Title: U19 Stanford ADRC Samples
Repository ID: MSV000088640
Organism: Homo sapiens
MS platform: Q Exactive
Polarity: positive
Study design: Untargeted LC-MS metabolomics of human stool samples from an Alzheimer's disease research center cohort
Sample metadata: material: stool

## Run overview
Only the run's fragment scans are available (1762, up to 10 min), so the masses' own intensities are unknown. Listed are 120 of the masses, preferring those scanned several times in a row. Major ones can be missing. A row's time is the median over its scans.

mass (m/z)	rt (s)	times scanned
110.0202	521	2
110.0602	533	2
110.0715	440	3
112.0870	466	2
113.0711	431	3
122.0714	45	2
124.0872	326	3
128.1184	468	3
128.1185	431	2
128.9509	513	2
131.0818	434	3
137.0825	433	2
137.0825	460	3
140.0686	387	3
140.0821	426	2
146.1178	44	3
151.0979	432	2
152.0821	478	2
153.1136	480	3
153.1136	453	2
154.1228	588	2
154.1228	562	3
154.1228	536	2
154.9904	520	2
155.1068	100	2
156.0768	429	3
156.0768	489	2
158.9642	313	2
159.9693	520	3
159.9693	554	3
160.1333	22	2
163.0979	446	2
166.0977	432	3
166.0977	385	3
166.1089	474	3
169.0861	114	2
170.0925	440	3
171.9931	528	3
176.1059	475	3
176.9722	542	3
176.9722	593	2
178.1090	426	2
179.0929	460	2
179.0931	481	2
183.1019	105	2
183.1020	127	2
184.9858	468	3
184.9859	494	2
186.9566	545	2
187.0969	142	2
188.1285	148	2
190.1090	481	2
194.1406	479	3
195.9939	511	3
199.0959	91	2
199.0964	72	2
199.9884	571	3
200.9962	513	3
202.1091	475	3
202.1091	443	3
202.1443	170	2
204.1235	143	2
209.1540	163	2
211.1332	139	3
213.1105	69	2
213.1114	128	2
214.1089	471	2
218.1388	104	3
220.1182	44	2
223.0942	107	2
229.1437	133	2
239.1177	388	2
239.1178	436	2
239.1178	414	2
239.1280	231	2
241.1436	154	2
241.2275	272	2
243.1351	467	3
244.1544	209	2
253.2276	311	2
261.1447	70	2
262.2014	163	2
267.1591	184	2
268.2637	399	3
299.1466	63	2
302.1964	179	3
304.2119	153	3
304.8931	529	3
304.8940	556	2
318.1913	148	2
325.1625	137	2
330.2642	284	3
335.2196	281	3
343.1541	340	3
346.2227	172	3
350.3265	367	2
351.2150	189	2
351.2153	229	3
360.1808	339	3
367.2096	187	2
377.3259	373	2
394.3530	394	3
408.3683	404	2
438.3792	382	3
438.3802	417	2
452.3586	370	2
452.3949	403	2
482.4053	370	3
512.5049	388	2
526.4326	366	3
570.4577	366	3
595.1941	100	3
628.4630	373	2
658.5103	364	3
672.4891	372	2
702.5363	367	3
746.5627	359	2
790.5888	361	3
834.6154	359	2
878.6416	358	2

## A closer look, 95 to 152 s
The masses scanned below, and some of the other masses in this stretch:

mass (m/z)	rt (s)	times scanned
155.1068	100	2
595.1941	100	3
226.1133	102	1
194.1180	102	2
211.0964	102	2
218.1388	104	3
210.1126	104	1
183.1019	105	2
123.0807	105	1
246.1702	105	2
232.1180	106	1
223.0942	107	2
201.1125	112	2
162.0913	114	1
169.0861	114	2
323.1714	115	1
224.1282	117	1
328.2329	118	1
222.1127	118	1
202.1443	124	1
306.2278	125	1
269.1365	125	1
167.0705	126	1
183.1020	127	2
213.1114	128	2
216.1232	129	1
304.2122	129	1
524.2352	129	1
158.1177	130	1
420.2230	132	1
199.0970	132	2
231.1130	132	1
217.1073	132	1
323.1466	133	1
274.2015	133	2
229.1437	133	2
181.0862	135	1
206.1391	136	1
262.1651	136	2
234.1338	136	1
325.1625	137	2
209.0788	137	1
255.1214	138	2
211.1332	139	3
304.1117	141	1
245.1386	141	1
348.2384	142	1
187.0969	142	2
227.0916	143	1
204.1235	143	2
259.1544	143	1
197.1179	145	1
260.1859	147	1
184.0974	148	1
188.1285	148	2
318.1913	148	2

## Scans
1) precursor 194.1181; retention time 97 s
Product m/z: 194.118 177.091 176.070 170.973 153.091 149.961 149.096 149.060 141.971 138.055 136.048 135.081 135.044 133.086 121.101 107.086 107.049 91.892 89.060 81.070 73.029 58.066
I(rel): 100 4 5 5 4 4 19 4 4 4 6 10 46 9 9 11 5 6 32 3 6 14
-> Composition C11H16NO2+; not identified further.
Assigned peaks:
58.066 = C3H8N+
73.029 = C3H5O2+
81.070 = C6H9+
107.049 = C7H7O+
107.086 = C8H11+
121.101 = C9H13+
135.044 = C8H7O2+
135.081 = C9H11O+
138.055 = C7H8NO2+
149.060 = C9H9O2+
149.096 = C10H13O+
153.091 = C9H13O2+
177.091 = C11H13O2+
194.118 = C11H16NO2+ precursor

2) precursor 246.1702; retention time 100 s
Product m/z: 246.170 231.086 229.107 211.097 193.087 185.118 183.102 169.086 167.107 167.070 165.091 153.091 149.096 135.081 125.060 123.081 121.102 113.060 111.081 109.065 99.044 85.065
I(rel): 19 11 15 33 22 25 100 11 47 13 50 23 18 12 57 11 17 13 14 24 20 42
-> C12H24NO4+; most likely C12H20O4 as [M+NH4]+. No structure assigned.
Assigned peaks:
85.065 = C5H9O+
99.044 = C5H7O2+
109.065 = C7H9O+
111.081 = C7H11O+
113.060 = C6H9O2+
121.102 = C9H13+
123.081 = C8H11O+
125.060 = C7H9O2+
135.081 = C9H11O+
149.096 = C10H13O+
153.091 = C9H13O2+
165.091 = C10H13O2+
167.107 = C10H15O2+
169.086 = C9H13O3+
183.102 = C10H15O3+
185.118 = C10H17O3+
246.170 = C12H24NO4+ precursor

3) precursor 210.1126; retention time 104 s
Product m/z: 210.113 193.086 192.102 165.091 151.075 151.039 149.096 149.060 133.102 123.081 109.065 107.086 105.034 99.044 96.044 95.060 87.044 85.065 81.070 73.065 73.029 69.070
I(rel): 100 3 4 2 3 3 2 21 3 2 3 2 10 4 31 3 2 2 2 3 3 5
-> Composition C11H16NO3+; not identified further.
Assigned peaks:
69.070 = C5H9+
73.029 = C3H5O2+
73.065 = C4H9O+
81.070 = C6H9+
85.065 = C5H9O+
87.044 = C4H7O2+
96.044 = C5H6NO+
99.044 = C5H7O2+
105.034 = C7H5O+
107.086 = C8H11+
109.065 = C7H9O+
123.081 = C8H11O+
133.102 = C10H13+
149.060 = C9H9O2+
149.096 = C10H13O+
151.039 = C8H7O3+
151.075 = C9H11O2+
165.091 = C10H13O2+
192.102 = C11H14NO2+
193.086 = C11H13O3+
210.113 = C11H16NO3+ precursor

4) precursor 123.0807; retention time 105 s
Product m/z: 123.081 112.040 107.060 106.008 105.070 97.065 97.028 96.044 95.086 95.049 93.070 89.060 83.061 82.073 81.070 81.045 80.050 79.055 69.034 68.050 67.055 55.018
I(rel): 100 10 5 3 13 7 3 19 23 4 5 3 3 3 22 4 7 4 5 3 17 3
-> Composition C8H11O+; not identified further.
Assigned peaks:
55.018 = C3H3O+
67.055 = C5H7+
69.034 = C4H5O+
79.055 = C6H7+
81.070 = C6H9+
93.070 = C7H9+
95.049 = C6H7O+
95.086 = C7H11+
97.065 = C6H9O+
105.070 = C8H9+
123.081 = C8H11O+ precursor

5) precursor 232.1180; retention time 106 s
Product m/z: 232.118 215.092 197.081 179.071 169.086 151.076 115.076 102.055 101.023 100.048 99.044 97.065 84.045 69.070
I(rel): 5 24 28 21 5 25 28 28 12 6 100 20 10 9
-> Composition C10H18NO5+; not identified further.
Assigned peaks:
69.070 = C5H9+
97.065 = C6H9O+
99.044 = C5H7O2+
101.023 = C4H5O3+
115.076 = C6H11O2+
151.076 = C9H11O2+
169.086 = C9H13O3+
179.071 = C10H11O3+
197.081 = C10H13O4+
215.092 = C10H15O5+
232.118 = C10H18NO5+ precursor

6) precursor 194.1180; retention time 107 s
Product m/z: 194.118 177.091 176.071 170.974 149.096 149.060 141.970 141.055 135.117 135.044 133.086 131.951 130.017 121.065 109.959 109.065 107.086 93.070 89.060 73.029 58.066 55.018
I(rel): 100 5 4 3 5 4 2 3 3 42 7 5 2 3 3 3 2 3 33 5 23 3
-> Composition C11H16NO2+; not identified further.
Assigned peaks:
55.018 = C3H3O+
58.066 = C3H8N+
73.029 = C3H5O2+
93.070 = C7H9+
107.086 = C8H11+
109.065 = C7H9O+
121.065 = C8H9O+
135.044 = C8H7O2+
135.117 = C10H15+
149.060 = C9H9O2+
149.096 = C10H13O+
177.091 = C11H13O2+
194.118 = C11H16NO2+ precursor
Chance of each structure:
0.22 (3-carboxyphenyl)methyl-trimethylazanium, C[N+](C)(C)Cc1cccc(C(=O)O)c1 as [M]+
0.17 (4-carboxyphenyl)methyl-trimethylazanium, C[N+](C)(C)Cc1ccc(C(=O)O)cc1 as [M]+
0.11 1,3-Benzodioxolylbutanamine, CCC(N)Cc1ccc2c(c1)OCO2 as [M+H]+
0.03 C[N+](C)(C)CC(=O)c1ccc(O)cc1 as [M]+ (in silico)
0.47 something else

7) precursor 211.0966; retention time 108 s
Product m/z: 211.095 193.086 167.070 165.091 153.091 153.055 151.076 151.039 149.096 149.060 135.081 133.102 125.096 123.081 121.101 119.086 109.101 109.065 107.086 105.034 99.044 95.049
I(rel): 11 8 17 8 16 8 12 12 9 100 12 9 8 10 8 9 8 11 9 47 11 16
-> Composition C11H15O4+; not identified further.
Assigned peaks:
95.049 = C6H7O+
99.044 = C5H7O2+
105.034 = C7H5O+
107.086 = C8H11+
109.065 = C7H9O+
109.101 = C8H13+
119.086 = C9H11+
121.101 = C9H13+
123.081 = C8H11O+
125.096 = C8H13O+
133.102 = C10H13+
135.081 = C9H11O+
149.060 = C9H9O2+
149.096 = C10H13O+
151.039 = C8H7O3+
151.076 = C9H11O2+
153.055 = C8H9O3+
153.091 = C9H13O2+
165.091 = C10H13O2+
167.070 = C9H11O3+
193.086 = C11H13O3+
211.095 = C11H15O4+ precursor

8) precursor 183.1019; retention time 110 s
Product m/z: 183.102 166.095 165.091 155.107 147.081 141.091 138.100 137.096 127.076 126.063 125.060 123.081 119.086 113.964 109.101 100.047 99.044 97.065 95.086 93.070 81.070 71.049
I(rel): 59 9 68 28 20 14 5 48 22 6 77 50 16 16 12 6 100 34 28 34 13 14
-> Composition C10H15O3+; not identified further.
Assigned peaks:
71.049 = C4H7O+
81.070 = C6H9+
93.070 = C7H9+
95.086 = C7H11+
97.065 = C6H9O+
99.044 = C5H7O2+
109.101 = C8H13+
119.086 = C9H11+
123.081 = C8H11O+
125.060 = C7H9O2+
127.076 = C7H11O2+
137.096 = C9H13O+
141.091 = C8H13O2+
147.081 = C10H11O+
155.107 = C9H15O2+
165.091 = C10H13O2+
183.102 = C10H15O3+ precursor

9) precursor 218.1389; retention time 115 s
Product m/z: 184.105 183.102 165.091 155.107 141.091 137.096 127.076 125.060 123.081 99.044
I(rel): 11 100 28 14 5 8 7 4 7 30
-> C10H20NO4+; most likely C10H16O4 as [M+NH4]+. No structure assigned.
Assigned peaks:
99.044 = C5H7O2+
123.081 = C8H11O+
125.060 = C7H9O2+
127.076 = C7H11O2+
137.096 = C9H13O+
141.091 = C8H13O2+
155.107 = C9H15O2+
165.091 = C10H13O2+
183.102 = C10H15O3+
Chance of each structure for C10H16O4 [M+NH4]+:
0.18 6,9-dioxo-decanoic acid, CC(=O)CCC(=O)CCCCC(=O)O
0.82 something else

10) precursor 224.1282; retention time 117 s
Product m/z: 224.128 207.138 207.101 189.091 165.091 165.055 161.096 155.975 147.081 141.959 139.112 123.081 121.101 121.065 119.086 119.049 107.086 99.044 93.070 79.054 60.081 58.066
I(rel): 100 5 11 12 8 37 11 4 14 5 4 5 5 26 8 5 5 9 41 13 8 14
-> Composition C12H18NO3+; not identified further.
Assigned peaks:
79.054 = C6H7+
93.070 = C7H9+
99.044 = C5H7O2+
107.086 = C8H11+
119.049 = C8H7O+
119.086 = C9H11+
121.065 = C8H9O+
121.101 = C9H13+
123.081 = C8H11O+
139.112 = C9H15O+
147.081 = C10H11O+
161.096 = C11H13O+
165.055 = C9H9O3+
165.091 = C10H13O2+
189.091 = C12H13O2+
224.128 = C12H18NO3+ precursor

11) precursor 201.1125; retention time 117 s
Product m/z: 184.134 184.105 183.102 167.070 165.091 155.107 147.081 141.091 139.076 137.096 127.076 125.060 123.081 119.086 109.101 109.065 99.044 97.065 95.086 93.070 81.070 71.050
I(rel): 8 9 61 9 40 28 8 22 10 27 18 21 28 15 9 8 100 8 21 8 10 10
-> C10H17O4+; most likely C10H16O4 as [M+H]+. No structure assigned.
Assigned peaks:
71.050 = C4H7O+
81.070 = C6H9+
93.070 = C7H9+
95.086 = C7H11+
97.065 = C6H9O+
99.044 = C5H7O2+
109.065 = C7H9O+
109.101 = C8H13+
119.086 = C9H11+
123.081 = C8H11O+
125.060 = C7H9O2+
127.076 = C7H11O2+
137.096 = C9H13O+
139.076 = C8H11O2+
141.091 = C8H13O2+
147.081 = C10H11O+
155.107 = C9H15O2+
165.091 = C10H13O2+
167.070 = C9H11O3+
183.102 = C10H15O3+
Chance of each structure for C10H16O4 [M+H]+:
0.31 6,9-dioxo-decanoic acid, CC(=O)CCC(=O)CCCCC(=O)O
0.69 something else

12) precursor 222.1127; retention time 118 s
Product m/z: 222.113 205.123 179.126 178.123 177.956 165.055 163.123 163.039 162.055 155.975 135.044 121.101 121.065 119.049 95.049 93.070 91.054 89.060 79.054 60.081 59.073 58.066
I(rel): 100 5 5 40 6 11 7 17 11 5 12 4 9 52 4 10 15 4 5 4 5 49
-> Composition C12H16NO3+; not identified further.
Assigned peaks:
58.066 = C3H8N+
60.081 = C3H10N+
79.054 = C6H7+
91.054 = C7H7+
93.070 = C7H9+
95.049 = C6H7O+
119.049 = C8H7O+
121.065 = C8H9O+
121.101 = C9H13+
135.044 = C8H7O2+
162.055 = C9H8NO2+
163.039 = C9H7O3+
165.055 = C9H9O3+
178.123 = C11H16NO+
222.113 = C12H16NO3+ precursor

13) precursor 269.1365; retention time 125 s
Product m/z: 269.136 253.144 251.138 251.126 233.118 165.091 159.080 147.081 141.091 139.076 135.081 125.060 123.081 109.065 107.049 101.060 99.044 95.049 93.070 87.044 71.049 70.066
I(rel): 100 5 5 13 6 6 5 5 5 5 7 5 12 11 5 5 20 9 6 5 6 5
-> Losses from the precursor: H2O to 251.126. Small ions: 141.091 C8H13O2+, 109.065 C7H9O+, 107.049 C7H7O+, 101.060 C5H9O2+, 99.044 C5H7O2+, 95.049 C6H7O+, 93.070 C7H9+, 87.044 C4H7O2+, 71.049 C4H7O+, 70.066 C4H8N+. Possible markers: 70.066 (proline immonium). No formula scored well. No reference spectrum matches.

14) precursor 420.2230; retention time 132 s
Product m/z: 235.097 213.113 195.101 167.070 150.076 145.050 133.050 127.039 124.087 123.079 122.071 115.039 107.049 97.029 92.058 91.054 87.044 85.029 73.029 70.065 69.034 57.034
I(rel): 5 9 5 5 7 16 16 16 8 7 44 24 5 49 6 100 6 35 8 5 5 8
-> C19H34NO9+; most likely C19H30O9 as [M+NH4]+. No structure assigned.
Assigned peaks:
57.034 = C3H5O+
69.034 = C4H5O+
73.029 = C3H5O2+
85.029 = C4H5O2+
87.044 = C4H7O2+
91.054 = C7H7+
97.029 = C5H5O2+
107.049 = C7H7O+
115.039 = C5H7O3+
127.039 = C6H7O3+
133.050 = C5H9O4+
145.050 = C6H9O4+
150.076 = C5H12NO4+
167.070 = C9H11O3+
195.101 = C11H15O3+
213.113 = C11H17O4+

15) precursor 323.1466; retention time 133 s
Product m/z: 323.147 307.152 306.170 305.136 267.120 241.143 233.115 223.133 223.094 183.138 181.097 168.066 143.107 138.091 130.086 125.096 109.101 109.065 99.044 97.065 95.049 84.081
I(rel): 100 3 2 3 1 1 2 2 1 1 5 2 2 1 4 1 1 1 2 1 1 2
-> Losses from the precursor: H2O to 305.136. Small ions: 143.107 C8H15O2+, 138.091 C8H12NO+, 130.086 C6H12NO2+, 125.096 C8H13O+, 109.101 C8H13+, 109.065 C7H9O+, 99.044 C5H7O2+, 97.065 C6H9O+, 95.049 C6H7O+, 84.081 C5H10N+. Possible markers: 84.081 (lysine or pipecolate immonium). No formula scored well. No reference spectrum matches.

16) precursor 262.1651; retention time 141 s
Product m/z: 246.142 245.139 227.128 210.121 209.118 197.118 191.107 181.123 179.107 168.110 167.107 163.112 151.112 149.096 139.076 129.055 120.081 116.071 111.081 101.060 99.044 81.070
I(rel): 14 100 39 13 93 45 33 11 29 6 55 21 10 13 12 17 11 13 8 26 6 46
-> Composition C12H24NO5+; not identified further.
Assigned peaks:
81.070 = C6H9+
99.044 = C5H7O2+
101.060 = C5H9O2+
111.081 = C7H11O+
129.055 = C6H9O3+
139.076 = C8H11O2+
149.096 = C10H13O+
151.112 = C10H15O+
163.112 = C11H15O+
167.107 = C10H15O2+
179.107 = C11H15O2+
181.123 = C11H17O2+
191.107 = C12H15O2+
197.118 = C11H17O3+
209.118 = C12H17O3+
227.128 = C12H19O4+
245.139 = C12H21O5+

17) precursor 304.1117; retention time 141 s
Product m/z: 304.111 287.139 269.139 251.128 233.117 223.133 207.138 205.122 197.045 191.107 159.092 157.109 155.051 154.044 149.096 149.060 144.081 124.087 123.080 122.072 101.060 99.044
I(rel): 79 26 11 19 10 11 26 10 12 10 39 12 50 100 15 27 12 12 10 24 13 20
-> Best ion formula, uncertain: C15H18N3O2S+.
Assigned peaks:
99.044 = C5H7O2+
101.060 = C5H9O2+
122.072 = C6H8N3+
123.080 = C8H11O+
124.087 = C6H10N3+
144.081 = C10H10N+
149.060 = C9H9O2+
149.096 = C10H13O+
154.044 = C6H8N3S+
155.051 = C6H9N3S+•
159.092 = C10H11N2+
191.107 = C12H15O2+
205.122 = C13H17O2+
304.111 = C15H18N3O2S+ precursor

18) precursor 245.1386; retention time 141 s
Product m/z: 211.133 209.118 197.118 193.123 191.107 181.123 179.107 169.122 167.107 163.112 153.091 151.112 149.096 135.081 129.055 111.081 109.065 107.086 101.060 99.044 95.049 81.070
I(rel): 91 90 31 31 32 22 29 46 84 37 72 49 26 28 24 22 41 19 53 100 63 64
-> The ion is best explained as C12H21O5+.
Assigned peaks:
81.070 = C6H9+
95.049 = C6H7O+
99.044 = C5H7O2+
101.060 = C5H9O2+
107.086 = C8H11+
109.065 = C7H9O+
111.081 = C7H11O+
129.055 = C6H9O3+
135.081 = C9H11O+
149.096 = C10H13O+
151.112 = C10H15O+
153.091 = C9H13O2+
163.112 = C11H15O+
167.107 = C10H15O2+
169.122 = C10H17O2+
179.107 = C11H15O2+
181.123 = C11H17O2+
191.107 = C12H15O2+
197.118 = C11H17O3+
209.118 = C12H17O3+

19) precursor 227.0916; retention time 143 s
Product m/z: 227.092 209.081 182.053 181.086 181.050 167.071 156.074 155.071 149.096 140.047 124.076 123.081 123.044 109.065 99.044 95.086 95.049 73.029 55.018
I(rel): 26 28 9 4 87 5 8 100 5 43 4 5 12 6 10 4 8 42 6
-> C11H15O5+; most likely C11H14O5 as [M+H]+. No structure assigned.
Assigned peaks:
55.018 = C3H3O+
73.029 = C3H5O2+
95.049 = C6H7O+
95.086 = C7H11+
99.044 = C5H7O2+
109.065 = C7H9O+
123.044 = C7H7O2+
123.081 = C8H11O+
140.047 = C7H8O3+•
149.096 = C10H13O+
155.071 = C8H11O3+
167.071 = C9H11O3+
181.050 = C9H9O4+
181.086 = C10H13O3+
209.081 = C11H13O4+
227.092 = C11H15O5+ precursor
Chance of each structure for C11H14O5 [M+H]+:
0.44 COc1cc(C(=O)CCO)cc(OC)c1O
0.03 COc1cc(C(=O)CCO)cc(CO)c1O
0.53 something else

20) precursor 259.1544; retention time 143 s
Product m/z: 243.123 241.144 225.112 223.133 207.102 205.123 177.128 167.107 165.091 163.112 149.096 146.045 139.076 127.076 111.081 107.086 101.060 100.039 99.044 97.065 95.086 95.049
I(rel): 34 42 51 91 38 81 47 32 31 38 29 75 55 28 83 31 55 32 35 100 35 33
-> Composition C13H23O5+; not identified further.
Assigned peaks:
95.049 = C6H7O+
95.086 = C7H11+
97.065 = C6H9O+
99.044 = C5H7O2+
101.060 = C5H9O2+
107.086 = C8H11+
111.081 = C7H11O+
127.076 = C7H11O2+
139.076 = C8H11O2+
149.096 = C10H13O+
163.112 = C11H15O+
165.091 = C10H13O2+
167.107 = C10H15O2+
177.128 = C12H17O+
205.123 = C13H17O2+
207.102 = C12H15O3+
223.133 = C13H19O3+
225.112 = C12H17O4+
241.144 = C13H21O4+
243.123 = C12H19O5+

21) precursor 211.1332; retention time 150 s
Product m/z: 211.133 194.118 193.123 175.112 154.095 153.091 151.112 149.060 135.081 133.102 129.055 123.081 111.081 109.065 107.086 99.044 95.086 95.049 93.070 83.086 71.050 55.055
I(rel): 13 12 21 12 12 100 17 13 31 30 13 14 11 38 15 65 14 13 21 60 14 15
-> Composition C12H19O3+; not identified further.
Assigned peaks:
55.055 = C4H7+
71.050 = C4H7O+
83.086 = C6H11+
93.070 = C7H9+
95.049 = C6H7O+
95.086 = C7H11+
99.044 = C5H7O2+
107.086 = C8H11+
109.065 = C7H9O+
111.081 = C7H11O+
123.081 = C8H11O+
129.055 = C6H9O3+
133.102 = C10H13+
135.081 = C9H11O+
149.060 = C9H9O2+
151.112 = C10H15O+
153.091 = C9H13O2+
175.112 = C12H15O+
193.123 = C12H17O2+
211.133 = C12H19O3+ precursor

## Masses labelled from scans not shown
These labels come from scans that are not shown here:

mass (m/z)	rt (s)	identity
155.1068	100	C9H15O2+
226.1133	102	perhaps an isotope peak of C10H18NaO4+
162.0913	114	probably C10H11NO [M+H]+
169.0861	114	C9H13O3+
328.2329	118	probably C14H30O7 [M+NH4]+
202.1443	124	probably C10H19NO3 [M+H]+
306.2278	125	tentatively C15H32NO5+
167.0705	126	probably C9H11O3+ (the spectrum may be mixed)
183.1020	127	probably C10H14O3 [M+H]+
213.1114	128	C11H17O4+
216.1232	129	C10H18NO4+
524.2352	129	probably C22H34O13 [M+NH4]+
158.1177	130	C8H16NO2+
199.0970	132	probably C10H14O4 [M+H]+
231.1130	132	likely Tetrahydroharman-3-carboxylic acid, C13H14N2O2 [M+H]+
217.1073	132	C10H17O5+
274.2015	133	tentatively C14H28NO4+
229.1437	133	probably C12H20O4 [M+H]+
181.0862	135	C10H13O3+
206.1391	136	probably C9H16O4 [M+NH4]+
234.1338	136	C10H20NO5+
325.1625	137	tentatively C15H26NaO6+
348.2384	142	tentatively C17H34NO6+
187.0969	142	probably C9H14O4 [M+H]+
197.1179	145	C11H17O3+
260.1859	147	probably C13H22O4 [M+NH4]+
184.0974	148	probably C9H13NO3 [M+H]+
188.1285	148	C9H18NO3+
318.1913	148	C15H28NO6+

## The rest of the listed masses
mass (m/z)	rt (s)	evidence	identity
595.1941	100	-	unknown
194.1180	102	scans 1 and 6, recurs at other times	C11H16NO2+ (perhaps background, or a peak's tail)
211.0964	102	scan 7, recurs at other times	C11H15O4+ (perhaps background, or a peak's tail)
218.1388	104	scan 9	probably C10H16O4 [M+NH4]+
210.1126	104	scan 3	C11H16NO3+
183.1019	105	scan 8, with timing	probably [M+H-H2O]+ of the molecule that gives 218.1388 (C10H16O4)
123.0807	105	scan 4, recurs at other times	C8H11O+ (perhaps background, or a peak's tail)
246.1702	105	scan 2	probably C12H20O4 [M+NH4]+
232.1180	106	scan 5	C10H18NO5+
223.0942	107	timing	probably [M+Na]+ of the molecule that gives 201.1125 (C10H16O4)
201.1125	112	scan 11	probably C10H16O4 [M+H]+
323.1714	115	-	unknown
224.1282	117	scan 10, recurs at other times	C12H18NO3+ (perhaps background, or a peak's tail)
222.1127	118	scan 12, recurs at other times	C12H16NO3+ (perhaps background, or a peak's tail)
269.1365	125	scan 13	unknown
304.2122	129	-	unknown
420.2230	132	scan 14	probably C19H30O9 [M+NH4]+
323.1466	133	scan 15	unknown
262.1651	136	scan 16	C12H24NO5+
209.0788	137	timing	probably [M+Na]+ of the molecule that gives 187.0969 (C9H14O4)
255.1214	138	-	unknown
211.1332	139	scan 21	C12H19O3+
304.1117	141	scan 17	tentatively C15H18N3O2S+
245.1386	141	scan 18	C12H21O5+
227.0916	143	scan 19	probably C11H14O5 [M+H]+
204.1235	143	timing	probably [M+NH4]+ of the molecule that gives 187.0969 (C9H14O4)
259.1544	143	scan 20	C13H23O5+

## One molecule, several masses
- At 104 s, 2 masses probably come from one molecule, C10H16O4: 218.1388 [M+NH4]+ and 183.1019 [M+H-H2O]+.
- At 112 s, 2 masses probably come from one molecule, C10H16O4: 201.1125 [M+H]+ and 223.0942 [M+Na]+.
- At 142 s, 3 masses probably come from one molecule, C9H14O4: 187.0969 [M+H]+, 209.0788 [M+Na]+ and 204.1235 [M+NH4]+.